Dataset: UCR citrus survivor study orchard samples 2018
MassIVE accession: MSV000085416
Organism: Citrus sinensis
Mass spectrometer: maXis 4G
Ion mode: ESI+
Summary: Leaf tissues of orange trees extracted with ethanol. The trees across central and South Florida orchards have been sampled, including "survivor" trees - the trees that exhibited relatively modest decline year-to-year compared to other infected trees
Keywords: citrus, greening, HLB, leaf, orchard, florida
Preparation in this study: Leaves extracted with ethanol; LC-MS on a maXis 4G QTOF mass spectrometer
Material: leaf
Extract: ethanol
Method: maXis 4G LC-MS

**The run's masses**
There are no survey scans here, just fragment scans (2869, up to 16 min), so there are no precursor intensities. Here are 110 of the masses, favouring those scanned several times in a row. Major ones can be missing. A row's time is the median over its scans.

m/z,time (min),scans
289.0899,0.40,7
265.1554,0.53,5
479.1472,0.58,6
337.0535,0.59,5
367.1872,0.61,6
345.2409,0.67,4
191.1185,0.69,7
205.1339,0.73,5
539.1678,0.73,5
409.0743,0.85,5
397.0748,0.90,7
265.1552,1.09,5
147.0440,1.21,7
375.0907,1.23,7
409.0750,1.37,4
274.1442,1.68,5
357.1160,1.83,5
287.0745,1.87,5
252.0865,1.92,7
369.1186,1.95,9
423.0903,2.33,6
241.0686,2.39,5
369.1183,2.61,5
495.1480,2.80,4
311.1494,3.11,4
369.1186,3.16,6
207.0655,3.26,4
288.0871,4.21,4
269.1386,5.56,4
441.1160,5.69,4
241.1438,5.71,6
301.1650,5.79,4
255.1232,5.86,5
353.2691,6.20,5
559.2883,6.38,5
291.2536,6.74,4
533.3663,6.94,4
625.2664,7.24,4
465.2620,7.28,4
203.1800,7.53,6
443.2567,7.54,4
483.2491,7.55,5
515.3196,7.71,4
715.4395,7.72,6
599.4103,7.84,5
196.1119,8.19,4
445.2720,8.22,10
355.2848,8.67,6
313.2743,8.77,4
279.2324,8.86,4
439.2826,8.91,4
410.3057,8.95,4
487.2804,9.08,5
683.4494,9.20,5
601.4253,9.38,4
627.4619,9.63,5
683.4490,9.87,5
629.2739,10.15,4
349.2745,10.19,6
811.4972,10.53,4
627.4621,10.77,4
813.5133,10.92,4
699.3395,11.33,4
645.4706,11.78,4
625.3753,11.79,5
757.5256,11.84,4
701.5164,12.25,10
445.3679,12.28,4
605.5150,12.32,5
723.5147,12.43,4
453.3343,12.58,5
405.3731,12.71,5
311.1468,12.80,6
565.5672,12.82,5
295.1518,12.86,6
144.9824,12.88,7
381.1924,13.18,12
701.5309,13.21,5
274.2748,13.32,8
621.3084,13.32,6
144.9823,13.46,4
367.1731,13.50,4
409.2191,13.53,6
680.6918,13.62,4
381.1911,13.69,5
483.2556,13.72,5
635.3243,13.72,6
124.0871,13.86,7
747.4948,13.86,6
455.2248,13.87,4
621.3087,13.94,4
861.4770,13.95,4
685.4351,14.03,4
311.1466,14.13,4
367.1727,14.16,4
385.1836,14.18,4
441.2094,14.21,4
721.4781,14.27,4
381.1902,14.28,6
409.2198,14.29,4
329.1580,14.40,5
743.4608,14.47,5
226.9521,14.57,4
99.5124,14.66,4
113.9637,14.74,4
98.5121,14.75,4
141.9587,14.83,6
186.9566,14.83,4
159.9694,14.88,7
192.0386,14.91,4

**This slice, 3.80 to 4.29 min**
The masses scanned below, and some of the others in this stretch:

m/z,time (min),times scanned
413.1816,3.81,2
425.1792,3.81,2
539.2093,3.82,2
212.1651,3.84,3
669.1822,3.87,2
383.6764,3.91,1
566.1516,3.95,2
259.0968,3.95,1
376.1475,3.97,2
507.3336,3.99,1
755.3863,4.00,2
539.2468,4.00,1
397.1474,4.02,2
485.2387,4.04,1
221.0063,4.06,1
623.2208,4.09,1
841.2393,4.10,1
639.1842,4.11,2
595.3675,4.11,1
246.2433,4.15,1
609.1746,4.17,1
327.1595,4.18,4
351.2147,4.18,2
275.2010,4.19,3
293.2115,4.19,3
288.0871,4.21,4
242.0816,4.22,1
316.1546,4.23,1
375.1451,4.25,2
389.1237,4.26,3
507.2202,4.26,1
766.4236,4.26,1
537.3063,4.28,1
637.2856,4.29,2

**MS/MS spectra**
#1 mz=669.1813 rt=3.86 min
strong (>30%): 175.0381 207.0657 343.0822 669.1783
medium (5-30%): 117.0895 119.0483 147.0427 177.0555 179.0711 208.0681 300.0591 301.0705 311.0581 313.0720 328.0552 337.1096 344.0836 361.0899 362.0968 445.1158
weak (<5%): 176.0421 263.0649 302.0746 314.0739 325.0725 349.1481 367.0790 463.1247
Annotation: Best ion formula, uncertain: C33H33O15+. This scan alone may not settle the call. Confidence 0.78.
Fragment ions:
- 119.0483 C8H7O+
- 177.0555 C10H9O3+
- 179.0711 C10H11O3+
- 207.0657 C11H11O4+
- 301.0705 C16H13O6+
- 313.0720 C17H13O6+
- 343.0822 C18H15O7+
- 463.1247 C22H23O11+
- 669.1783 C33H33O15+ (precursor)
Candidates for C33H32O15 [M+H]+, with the chance of each:
- COc1cc(C=CC(=O)OCC2OC(Oc3cc4oc(-c5ccc(O)cc5)cc(=O)c4c(O)c3OC)C(O)C(O)C2O)cc(OC)c1O: 0.10
- none of these: 0.90

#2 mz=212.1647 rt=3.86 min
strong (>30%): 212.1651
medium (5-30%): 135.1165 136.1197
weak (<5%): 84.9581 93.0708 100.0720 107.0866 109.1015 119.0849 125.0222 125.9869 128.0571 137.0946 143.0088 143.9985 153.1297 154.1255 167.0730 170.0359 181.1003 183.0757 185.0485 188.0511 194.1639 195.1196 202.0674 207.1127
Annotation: Composition C12H22NO2+; not identified further. Confidence 0.98.
Fragment ions:
- 93.0708 C7H9+
- 107.0866 C8H11+
- 109.1015 C8H13+
- 119.0849 C9H11+
- 135.1165 C10H15+ loss of C2H7NO2
- 212.1651 C12H22NO2+ (precursor)

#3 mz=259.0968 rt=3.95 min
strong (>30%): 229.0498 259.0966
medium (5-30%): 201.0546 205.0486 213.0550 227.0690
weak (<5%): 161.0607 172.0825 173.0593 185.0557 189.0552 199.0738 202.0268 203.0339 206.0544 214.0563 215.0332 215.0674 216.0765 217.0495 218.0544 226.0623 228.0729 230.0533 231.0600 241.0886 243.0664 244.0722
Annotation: C15H15O4+; most likely C15H14O4 as [M+H]+. No structure assigned. Confidence 0.91. Likely class: Coumarins and derivatives.
Fragment ions:
- 161.0607 C10H9O2+ loss of C5H6O2
- 173.0593 C11H9O2+ loss of C4H6O2
- 189.0552 C11H9O3+ loss of C4H6O
- 201.0546 C12H9O3+ loss of C3H6O
- 203.0339 C11H7O4+ loss of C4H8
- 213.0550 C13H9O3+ loss of C2H6O
- 217.0495 C12H9O4+ loss of C3H6
- 229.0498 C13H9O4+ loss of C2H6
- 259.0966 C15H15O4+ (precursor)
Candidates for C15H14O4 [M+H]+, with the chance of each:
- Xanthoxyletin, COc1c2c(cc3oc(=O)ccc13)OC(C)(C)C=C2: 0.24
- 5-Methoxyseselin, COc1cc2c(c3oc(=O)ccc13)C=CC(C)(C)O2: 0.07
- none of these: 0.69

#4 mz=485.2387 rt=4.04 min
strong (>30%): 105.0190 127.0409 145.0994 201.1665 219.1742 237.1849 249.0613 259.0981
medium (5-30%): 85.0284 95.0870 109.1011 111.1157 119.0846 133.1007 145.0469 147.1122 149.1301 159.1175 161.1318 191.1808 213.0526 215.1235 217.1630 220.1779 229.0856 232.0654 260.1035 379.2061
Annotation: C24H37O10+; most likely C24H36O10 as [M+H]+. No structure assigned.

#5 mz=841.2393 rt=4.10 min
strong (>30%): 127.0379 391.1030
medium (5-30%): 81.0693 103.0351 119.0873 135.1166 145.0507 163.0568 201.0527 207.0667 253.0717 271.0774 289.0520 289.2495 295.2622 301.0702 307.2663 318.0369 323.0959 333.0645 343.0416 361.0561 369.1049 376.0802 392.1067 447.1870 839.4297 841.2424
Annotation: Best ion formula, uncertain: C37H45O22+. This scan alone may not settle the call. Confidence 0.79.
Fragment ions:
- 81.0693 C6H9+
- 135.1166 C10H15+
- 253.0717 C12H13O6+
- 301.0702 C16H13O6+
- 361.0561 C17H13O9+
- 376.0802 C18H16O9+•
- 391.1030 C19H19O9+
- 447.1870 C20H31O11+
- 841.2424 C37H45O22+ (precursor)

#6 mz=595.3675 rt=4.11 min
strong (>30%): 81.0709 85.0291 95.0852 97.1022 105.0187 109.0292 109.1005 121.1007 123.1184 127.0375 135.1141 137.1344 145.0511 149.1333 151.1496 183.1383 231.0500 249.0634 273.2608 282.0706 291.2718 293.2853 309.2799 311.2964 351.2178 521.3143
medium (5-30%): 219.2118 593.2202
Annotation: Best ion formula, uncertain: C29H55O12+. This scan alone may not settle the call.

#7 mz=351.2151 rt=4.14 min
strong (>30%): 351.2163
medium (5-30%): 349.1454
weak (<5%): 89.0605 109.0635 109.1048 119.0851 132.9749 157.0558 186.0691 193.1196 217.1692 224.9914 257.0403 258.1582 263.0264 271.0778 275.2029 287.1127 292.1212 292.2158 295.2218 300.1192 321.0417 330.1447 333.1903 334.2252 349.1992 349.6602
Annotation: Best ion formula, uncertain: C18H32NaO5+. The call may need more than this one scan.

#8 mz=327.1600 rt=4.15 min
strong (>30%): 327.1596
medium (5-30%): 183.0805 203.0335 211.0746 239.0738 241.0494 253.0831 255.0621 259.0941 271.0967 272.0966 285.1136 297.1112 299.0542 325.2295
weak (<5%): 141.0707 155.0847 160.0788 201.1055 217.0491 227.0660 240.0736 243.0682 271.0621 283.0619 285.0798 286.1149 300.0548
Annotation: Composition C20H23O4+; not identified further. This scan alone may not settle the call.

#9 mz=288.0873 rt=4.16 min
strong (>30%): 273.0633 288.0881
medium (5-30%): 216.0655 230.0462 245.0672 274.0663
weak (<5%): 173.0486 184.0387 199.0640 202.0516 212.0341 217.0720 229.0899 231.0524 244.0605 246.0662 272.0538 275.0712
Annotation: C15H14NO5+; most likely C15H13NO5 as [M+H]+. No structure assigned. This scan alone may not settle the call. Confidence 0.73.
Fragment ions:
- 216.0655 C12H10NO3+ loss of C3H4O2
- 244.0605 C13H10NO4+ loss of C2H4O
- 273.0633 C14H11NO5+•
- 288.0881 C15H14NO5+ (precursor)

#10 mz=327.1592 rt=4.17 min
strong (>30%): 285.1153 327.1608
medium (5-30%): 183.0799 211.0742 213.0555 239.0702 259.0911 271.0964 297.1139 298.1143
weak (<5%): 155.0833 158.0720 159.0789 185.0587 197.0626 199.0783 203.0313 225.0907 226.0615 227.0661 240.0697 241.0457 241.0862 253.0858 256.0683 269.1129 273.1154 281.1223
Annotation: Composition C20H23O4+; not identified further. This scan alone may not settle the call.

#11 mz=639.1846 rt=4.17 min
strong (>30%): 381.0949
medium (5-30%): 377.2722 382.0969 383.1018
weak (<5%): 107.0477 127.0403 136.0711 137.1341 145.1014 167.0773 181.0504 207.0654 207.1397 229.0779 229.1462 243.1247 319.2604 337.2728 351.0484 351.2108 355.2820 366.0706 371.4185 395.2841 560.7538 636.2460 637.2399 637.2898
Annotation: Best ion formula, uncertain: C33H31N6O4S2+. This scan alone may not settle the call. Confidence 0.71.

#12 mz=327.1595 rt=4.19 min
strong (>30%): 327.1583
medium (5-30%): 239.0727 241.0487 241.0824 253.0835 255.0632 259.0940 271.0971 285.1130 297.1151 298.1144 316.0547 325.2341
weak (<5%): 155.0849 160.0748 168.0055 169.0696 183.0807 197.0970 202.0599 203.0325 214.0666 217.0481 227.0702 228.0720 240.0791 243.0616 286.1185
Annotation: Composition C20H23O4+; not identified further. This scan alone may not settle the call.

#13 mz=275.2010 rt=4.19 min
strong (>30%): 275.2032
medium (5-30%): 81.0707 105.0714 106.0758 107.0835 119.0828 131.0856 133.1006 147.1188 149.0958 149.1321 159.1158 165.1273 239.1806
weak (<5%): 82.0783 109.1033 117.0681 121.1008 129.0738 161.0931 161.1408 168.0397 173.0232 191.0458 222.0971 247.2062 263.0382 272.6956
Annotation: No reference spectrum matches. No formula scored well. Neutral losses: CO to 247.2062, 2 H2O to 239.1806. Fragments with one fitting formula: 165.1273 C11H17O+, 149.1321 C11H17+, 131.0856 C10H11+, 121.1008 C9H13+.

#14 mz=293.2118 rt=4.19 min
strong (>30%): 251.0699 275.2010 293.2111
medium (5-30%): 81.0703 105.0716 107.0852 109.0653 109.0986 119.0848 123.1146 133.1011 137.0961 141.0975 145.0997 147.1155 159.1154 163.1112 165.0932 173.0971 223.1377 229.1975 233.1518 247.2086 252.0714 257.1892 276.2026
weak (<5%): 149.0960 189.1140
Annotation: Composition C18H29O3+; not identified further. Confidence 1.00.
Fragment ions:
- 81.0703 C6H9+
- 107.0852 C8H11+
- 109.0653 C7H9O+
- 119.0848 C9H11+
- 133.1011 C10H13+
- 137.0961 C9H13O+
- 149.0960 C10H13O+
- 163.1112 C11H15O+
- 257.1892 C18H25O+ loss of 2 H2O
- 275.2010 C18H27O2+ loss of H2O
- 293.2111 C18H29O3+ (precursor)

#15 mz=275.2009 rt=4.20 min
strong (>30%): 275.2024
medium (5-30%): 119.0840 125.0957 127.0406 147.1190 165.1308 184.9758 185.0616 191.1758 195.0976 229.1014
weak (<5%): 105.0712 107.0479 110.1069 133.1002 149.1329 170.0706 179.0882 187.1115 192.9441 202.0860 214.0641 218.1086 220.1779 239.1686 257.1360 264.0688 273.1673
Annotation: Best ion formula, uncertain: C18H27O2+.

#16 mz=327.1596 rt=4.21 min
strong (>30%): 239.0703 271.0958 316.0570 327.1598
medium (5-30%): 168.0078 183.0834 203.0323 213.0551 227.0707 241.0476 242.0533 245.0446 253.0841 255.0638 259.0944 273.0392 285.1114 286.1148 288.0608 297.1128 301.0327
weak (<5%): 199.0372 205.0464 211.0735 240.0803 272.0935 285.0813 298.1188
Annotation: Best ion formula, uncertain: C20H23O4+.

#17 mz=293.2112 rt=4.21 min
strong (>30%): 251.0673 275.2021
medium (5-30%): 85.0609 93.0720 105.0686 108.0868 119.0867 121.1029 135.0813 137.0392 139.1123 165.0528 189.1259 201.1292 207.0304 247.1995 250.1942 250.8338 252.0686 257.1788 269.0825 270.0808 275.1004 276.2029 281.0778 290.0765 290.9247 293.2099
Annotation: Composition C18H29O3+; not identified further. Some main peaks are unassigned, so the spectrum may be mixed.

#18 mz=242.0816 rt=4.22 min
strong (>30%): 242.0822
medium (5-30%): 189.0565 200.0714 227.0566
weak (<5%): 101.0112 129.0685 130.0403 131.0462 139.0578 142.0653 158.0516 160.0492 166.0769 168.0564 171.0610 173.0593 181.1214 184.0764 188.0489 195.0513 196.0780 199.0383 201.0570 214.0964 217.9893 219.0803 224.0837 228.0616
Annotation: Best ion formula, uncertain: C14H12NO3+.

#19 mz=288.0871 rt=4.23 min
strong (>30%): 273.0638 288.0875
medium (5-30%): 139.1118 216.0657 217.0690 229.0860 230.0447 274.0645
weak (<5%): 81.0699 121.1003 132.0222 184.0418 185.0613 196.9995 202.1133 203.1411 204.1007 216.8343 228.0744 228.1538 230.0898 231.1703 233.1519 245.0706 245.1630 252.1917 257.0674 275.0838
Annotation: C15H14NO5+; most likely C15H13NO5 as [M+H]+. No structure assigned. Confidence 0.83.
Fragment ions:
- 216.0657 C12H10NO3+ loss of C3H4O2
- 229.0860 C14H13O3+ loss of CHNO2
- 230.0447 C12H8NO4+ loss of C3H6O
- 273.0638 C14H11NO5+•
- 288.0875 C15H14NO5+ (precursor)

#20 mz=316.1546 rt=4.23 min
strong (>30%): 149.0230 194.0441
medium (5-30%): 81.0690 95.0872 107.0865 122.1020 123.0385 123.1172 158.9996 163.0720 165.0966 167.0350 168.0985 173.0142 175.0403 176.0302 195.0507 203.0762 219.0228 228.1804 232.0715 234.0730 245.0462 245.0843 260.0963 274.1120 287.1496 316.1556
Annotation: Best ion formula, uncertain: C18H22NO4+. Confidence 0.87.
Fragment ions:
- 81.0690 C6H9+
- 107.0865 C8H11+
- 123.1172 C9H15+
- 149.0230 C8H5O3+
- 167.0350 C8H7O4+
- 194.0441 C9H8NO4+
- 316.1556 C18H22NO4+ (precursor)

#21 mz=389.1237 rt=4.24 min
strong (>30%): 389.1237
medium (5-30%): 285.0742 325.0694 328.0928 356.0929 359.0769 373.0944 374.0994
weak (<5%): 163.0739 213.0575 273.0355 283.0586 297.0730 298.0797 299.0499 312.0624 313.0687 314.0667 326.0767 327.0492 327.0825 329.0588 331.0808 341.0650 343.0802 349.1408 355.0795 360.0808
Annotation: Composition C20H21O8+; not identified further. This scan alone may not settle the call.

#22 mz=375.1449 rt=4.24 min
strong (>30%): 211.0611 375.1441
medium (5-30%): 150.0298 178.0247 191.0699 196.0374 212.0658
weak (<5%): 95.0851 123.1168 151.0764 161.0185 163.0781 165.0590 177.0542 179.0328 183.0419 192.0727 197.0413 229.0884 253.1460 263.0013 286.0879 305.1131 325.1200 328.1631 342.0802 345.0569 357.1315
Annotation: C20H23O7+; most likely C20H22O7 as [M+H]+. No structure assigned. This scan alone may not settle the call. Confidence 0.77.
Fragment ions:
- 191.0699 C11H11O3+
- 196.0374 C9H8O5+•
- 211.0611 C10H11O5+
- 375.1441 C20H23O7+ (precursor)
Candidates for C20H22O7 [M+H]+, with the chance of each:
- COc1ccc(C=CC(=O)c2c(O)cc(OC)c(OC)c2OC)cc1OC: 0.04
- 5,6,7,3',4'-Pentamethoxyflavanone, COc1ccc(C2CC(=O)c3c(cc(OC)c(OC)c3OC)O2)cc1OC: 0.03
- COc1ccc(OC)c(C=CC(=O)c2c(OC)cc(OC)c(OC)c2O)c1: 0.03
- 3',4',5,7,8-Pentamethoxyflavanone, COc1ccc(C2CC(=O)c3c(OC)cc(OC)c(OC)c3O2)cc1OC: 0.03
- none of these: 0.87

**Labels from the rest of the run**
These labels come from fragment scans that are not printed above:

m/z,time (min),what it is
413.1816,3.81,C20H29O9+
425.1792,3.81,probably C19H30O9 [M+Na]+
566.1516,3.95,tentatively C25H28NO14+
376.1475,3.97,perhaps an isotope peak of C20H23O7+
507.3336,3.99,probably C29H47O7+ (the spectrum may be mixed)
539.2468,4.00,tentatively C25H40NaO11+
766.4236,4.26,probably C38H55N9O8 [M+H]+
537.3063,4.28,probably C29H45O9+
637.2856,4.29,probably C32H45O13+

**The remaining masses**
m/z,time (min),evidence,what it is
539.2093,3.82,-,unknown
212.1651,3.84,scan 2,C12H22NO2+
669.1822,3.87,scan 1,tentatively C33H33O15+
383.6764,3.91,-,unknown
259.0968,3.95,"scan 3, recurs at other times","probably C15H14O4 [M+H]+ (perhaps background, or a peak's tail)"
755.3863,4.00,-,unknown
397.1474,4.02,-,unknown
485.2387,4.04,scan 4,probably C24H36O10 [M+H]+
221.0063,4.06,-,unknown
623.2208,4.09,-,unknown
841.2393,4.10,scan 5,tentatively C37H45O22+
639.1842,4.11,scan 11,tentatively C33H31N6O4S2+
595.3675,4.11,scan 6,tentatively C29H55O12+
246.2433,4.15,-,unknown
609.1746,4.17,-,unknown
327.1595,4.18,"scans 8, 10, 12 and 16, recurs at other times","probably C20H23O4+ (perhaps background, or a peak's tail)"
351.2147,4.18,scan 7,tentatively C18H32NaO5+
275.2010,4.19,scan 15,tentatively C18H27O2+
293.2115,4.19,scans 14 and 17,C18H29O3+
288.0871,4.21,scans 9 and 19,probably C15H13NO5 [M+H]+
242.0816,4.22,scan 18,tentatively C14H12NO3+
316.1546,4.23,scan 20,tentatively C18H22NO4+
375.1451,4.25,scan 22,probably C20H22O7 [M+H]+
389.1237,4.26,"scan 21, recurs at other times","probably C20H21O8+ (perhaps background, or a peak's tail)"
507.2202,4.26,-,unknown